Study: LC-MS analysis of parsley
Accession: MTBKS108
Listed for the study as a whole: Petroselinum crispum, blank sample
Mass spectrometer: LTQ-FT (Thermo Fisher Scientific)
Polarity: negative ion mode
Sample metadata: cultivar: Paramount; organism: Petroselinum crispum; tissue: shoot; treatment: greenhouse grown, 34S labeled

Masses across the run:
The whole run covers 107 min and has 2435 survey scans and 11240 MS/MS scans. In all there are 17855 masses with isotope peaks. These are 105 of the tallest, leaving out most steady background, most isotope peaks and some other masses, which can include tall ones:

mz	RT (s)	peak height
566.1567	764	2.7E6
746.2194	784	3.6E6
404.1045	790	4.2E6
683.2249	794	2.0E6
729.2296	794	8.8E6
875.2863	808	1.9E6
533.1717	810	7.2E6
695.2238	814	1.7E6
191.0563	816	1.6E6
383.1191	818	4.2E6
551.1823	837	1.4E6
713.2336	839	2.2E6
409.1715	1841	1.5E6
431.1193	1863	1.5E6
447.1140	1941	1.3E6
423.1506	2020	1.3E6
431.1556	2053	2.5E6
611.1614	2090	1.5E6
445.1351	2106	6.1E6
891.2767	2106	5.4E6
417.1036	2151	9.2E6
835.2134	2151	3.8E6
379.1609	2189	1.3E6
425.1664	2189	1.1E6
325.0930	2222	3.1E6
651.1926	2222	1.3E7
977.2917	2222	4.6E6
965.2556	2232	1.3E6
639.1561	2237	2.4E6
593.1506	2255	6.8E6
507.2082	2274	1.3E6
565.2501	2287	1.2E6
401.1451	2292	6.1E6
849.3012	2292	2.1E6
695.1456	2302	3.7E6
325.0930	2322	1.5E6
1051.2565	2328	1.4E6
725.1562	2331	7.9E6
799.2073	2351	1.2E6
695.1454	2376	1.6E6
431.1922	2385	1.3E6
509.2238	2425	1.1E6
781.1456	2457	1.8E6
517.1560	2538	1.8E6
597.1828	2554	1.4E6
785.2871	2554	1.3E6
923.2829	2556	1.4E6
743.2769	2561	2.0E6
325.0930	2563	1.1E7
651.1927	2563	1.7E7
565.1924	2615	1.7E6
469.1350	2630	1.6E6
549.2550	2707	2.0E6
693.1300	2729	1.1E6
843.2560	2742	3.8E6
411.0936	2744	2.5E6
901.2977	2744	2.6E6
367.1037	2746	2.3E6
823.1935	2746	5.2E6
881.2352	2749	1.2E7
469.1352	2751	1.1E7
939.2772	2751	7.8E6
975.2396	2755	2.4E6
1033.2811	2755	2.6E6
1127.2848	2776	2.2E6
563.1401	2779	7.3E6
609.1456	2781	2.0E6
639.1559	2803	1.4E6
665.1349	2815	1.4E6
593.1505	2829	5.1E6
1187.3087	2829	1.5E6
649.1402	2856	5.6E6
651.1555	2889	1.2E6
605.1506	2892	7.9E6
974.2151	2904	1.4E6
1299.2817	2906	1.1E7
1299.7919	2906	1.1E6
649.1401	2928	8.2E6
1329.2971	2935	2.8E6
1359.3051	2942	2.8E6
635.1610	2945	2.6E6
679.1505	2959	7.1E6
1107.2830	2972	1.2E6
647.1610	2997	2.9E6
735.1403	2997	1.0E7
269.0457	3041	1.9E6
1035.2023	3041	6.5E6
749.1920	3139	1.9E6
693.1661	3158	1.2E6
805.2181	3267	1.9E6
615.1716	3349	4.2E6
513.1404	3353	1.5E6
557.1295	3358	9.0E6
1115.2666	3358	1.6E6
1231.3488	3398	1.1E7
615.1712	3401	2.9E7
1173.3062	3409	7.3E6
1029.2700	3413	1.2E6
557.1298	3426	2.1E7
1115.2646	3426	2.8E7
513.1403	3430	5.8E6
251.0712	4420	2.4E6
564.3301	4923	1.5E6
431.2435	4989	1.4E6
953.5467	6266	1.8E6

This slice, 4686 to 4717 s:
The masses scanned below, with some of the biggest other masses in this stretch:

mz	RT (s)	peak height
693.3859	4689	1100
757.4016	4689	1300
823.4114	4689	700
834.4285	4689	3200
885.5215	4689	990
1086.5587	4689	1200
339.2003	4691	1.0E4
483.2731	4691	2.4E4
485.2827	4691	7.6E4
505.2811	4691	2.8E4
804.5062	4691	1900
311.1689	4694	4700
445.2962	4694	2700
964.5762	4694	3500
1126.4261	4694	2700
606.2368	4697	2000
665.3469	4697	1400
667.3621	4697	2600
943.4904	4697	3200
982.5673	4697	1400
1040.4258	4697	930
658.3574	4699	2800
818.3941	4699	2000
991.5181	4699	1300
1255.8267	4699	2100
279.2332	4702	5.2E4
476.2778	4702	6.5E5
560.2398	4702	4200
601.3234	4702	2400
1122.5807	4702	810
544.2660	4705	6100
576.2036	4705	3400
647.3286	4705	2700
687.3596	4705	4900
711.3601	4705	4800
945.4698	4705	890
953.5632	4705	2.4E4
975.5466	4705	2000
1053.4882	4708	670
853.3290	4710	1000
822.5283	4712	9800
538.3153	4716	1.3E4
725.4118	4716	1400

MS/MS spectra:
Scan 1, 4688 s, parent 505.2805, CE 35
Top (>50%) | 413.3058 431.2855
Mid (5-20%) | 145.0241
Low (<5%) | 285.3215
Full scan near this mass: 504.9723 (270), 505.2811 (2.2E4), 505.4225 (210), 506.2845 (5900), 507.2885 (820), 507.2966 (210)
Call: Tentative composition C28H41O8-. This scan alone may not settle the call. Some main peaks are unassigned, so the spectrum may be mixed.

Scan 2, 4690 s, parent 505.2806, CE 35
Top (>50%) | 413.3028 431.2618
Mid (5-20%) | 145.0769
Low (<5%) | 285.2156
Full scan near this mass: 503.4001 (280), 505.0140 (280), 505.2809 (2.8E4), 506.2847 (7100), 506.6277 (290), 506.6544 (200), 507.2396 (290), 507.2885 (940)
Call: Tentative composition C28H41O8-. This scan alone may not settle the call.

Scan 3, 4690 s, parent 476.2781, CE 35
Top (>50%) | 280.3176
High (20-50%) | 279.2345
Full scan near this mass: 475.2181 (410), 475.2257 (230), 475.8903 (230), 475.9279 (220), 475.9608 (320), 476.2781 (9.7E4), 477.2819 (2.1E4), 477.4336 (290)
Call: Tentative composition C23H43NO7P-. Some main peaks are unassigned, so the spectrum may be mixed.

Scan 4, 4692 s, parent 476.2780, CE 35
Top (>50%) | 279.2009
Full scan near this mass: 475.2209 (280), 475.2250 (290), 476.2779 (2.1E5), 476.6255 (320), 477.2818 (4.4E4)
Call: Tentative composition C23H43NO7P-. This scan alone may not settle the call.

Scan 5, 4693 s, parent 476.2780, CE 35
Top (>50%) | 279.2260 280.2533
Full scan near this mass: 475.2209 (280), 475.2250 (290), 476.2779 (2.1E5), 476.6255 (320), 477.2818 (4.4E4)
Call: A weak lead: LPE 18:2, C23H44NO7P, [M-H]-. This scan alone may not settle the call. (p = 0.67)

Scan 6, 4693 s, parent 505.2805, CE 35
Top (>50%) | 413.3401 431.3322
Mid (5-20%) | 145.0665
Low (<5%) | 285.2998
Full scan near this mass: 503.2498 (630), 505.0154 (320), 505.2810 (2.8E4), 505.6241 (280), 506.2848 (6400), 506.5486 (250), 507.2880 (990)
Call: The ion is C28H41O8-. This scan alone may not settle the call. Some main peaks are unassigned, so the spectrum may be mixed.

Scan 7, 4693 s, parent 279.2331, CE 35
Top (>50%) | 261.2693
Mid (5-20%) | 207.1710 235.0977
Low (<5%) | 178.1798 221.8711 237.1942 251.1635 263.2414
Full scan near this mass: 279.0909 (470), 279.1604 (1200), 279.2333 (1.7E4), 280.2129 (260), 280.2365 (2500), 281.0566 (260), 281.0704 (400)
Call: Tentative composition C18H31O2-. This scan alone may not settle the call. Some main peaks are unassigned, so the spectrum may be mixed.

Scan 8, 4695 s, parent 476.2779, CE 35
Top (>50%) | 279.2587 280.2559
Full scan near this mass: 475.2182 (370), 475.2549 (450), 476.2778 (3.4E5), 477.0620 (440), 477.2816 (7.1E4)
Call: The ion is C23H43NO7P-. This scan alone may not settle the call.

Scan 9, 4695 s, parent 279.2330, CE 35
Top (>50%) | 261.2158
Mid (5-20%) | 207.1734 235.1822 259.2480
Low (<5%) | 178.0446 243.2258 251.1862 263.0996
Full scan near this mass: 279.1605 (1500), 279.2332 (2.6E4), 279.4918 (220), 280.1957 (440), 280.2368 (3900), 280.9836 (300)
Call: Tentative composition C18H31O2-. Some main peaks are unassigned, so the spectrum may be mixed.

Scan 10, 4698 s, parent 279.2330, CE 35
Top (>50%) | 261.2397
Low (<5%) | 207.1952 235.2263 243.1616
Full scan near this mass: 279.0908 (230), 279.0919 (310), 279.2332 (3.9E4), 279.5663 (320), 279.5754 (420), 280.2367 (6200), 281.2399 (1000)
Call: Tentative composition C18H31O2-. Some main peaks are unassigned, so the spectrum may be mixed.

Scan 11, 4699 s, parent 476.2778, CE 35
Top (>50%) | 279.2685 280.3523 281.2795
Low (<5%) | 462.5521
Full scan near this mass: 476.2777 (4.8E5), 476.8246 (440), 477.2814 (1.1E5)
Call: Tentative composition C23H43NO7P-.

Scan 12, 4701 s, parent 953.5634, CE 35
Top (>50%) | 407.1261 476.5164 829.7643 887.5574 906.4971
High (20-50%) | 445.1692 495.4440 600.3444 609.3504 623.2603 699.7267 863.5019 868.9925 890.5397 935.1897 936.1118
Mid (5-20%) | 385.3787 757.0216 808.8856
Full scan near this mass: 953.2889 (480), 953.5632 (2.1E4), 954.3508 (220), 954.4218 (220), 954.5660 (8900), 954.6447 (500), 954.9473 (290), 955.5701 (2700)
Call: Tentative composition C46H87N2O14P2-. This ion alone may not settle the call.

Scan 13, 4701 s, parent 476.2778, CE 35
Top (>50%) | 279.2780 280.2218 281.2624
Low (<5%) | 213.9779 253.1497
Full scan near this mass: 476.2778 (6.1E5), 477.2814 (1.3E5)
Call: The ion is C23H43NO7P-. This scan alone may not settle the call.

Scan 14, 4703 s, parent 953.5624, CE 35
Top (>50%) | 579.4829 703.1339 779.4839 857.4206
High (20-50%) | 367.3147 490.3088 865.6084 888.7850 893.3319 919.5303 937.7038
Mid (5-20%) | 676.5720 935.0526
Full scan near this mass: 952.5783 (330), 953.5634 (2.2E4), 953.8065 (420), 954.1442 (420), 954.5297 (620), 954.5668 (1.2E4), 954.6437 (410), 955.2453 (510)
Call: Tentative composition C46H87N2O14P2-. This ion alone may not settle the call. Some main peaks are unassigned, so the spectrum may be mixed.

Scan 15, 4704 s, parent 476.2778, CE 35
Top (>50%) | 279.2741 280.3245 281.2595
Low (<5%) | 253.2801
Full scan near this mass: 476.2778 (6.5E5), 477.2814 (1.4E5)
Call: Tentative composition C23H43NO7P-. This scan alone may not settle the call.

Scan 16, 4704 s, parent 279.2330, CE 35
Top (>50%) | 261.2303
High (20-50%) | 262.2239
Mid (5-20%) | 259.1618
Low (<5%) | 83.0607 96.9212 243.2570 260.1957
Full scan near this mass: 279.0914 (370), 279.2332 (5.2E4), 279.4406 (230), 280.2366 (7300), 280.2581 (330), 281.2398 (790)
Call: Tentative composition C18H31O2-. Some main peaks are unassigned, so the spectrum may be mixed.

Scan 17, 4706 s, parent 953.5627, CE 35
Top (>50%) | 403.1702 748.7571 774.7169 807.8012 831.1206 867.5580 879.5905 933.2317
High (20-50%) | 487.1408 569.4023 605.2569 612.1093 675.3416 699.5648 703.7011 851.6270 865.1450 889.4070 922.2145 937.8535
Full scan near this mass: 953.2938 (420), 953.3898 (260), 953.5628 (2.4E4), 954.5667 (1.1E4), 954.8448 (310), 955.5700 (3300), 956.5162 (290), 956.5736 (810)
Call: Tentative composition C46H87N2O14P2-. This ion alone may not settle the call. Some main peaks are unassigned, so the spectrum may be mixed.

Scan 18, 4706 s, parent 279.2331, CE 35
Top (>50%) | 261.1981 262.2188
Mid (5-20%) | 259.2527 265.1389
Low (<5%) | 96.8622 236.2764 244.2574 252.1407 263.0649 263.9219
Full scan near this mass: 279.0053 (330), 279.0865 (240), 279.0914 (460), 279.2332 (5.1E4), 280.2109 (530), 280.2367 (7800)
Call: Tentative composition C18H31O2-. This scan alone may not settle the call. Some main peaks are unassigned, so the spectrum may be mixed.

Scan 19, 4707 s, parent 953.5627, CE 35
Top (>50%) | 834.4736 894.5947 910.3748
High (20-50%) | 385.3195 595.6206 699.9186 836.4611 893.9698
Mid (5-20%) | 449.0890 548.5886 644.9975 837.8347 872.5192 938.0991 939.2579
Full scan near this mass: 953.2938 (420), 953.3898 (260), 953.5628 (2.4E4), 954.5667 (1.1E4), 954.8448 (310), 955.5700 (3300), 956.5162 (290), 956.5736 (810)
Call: Tentative composition C46H87N2O14P2-. This ion alone may not settle the call.

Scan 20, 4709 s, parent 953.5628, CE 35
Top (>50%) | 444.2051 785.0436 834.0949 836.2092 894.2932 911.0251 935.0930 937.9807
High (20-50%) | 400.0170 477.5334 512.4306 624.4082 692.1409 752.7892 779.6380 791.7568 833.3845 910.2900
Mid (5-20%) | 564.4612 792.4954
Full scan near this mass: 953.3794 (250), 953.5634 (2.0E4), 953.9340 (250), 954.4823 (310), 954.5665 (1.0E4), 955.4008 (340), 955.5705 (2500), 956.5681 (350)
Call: Tentative composition C46H87N2O14P2-. This ion alone may not settle the call. Some main peaks are unassigned, so the spectrum may be mixed.

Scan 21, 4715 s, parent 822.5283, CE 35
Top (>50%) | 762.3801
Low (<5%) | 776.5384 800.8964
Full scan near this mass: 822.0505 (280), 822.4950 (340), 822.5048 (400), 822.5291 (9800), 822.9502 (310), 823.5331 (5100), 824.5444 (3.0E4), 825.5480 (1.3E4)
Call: Tentative composition C45H77NO10P-. Some main peaks are unassigned, so the spectrum may be mixed.

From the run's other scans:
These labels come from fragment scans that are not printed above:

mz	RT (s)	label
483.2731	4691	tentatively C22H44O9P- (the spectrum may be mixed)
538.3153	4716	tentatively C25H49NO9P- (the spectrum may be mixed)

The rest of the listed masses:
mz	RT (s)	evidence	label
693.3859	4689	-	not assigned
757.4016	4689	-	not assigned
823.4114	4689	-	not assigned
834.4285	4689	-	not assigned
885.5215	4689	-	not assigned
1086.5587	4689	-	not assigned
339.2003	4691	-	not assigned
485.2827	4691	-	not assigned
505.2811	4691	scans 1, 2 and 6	tentatively C28H41O8- (the spectrum may be mixed)
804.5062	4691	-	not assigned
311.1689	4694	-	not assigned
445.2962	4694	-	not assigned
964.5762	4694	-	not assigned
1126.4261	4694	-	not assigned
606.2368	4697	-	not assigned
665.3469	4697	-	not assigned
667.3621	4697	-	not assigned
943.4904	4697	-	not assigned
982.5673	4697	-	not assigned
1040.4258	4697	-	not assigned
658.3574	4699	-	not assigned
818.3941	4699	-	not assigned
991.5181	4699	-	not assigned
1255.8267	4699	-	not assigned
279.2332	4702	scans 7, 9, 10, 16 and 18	tentatively C18H31O2- (the spectrum may be mixed)
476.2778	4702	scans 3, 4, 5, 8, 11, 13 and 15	tentatively LPE 18:2, C23H44NO7P [M-H]-
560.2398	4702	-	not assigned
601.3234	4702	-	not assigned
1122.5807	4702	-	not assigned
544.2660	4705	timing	probably [M-H+HCOONa]- of the molecule that gives 476.2778 (tentatively LPE 18:2)
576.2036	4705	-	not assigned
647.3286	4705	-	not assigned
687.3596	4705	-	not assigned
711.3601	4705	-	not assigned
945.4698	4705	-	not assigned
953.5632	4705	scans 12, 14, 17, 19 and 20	tentatively C46H87N2O14P2-
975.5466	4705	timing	probably [2M+Na-2H]- of the molecule that gives 476.2778 (tentatively LPE 18:2)
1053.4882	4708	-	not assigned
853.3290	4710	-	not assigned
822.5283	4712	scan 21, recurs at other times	tentatively C45H77NO10P- (the spectrum may be mixed) (perhaps background, or a peak's tail)
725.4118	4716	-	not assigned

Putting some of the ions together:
- At 4702 s, 3 masses probably come from one molecule, tentatively LPE 18:2 (C23H44NO7P): 476.2778 [M-H]-, 544.2660 [M-H+HCOONa]- and 975.5466 [2M+Na-2H]-.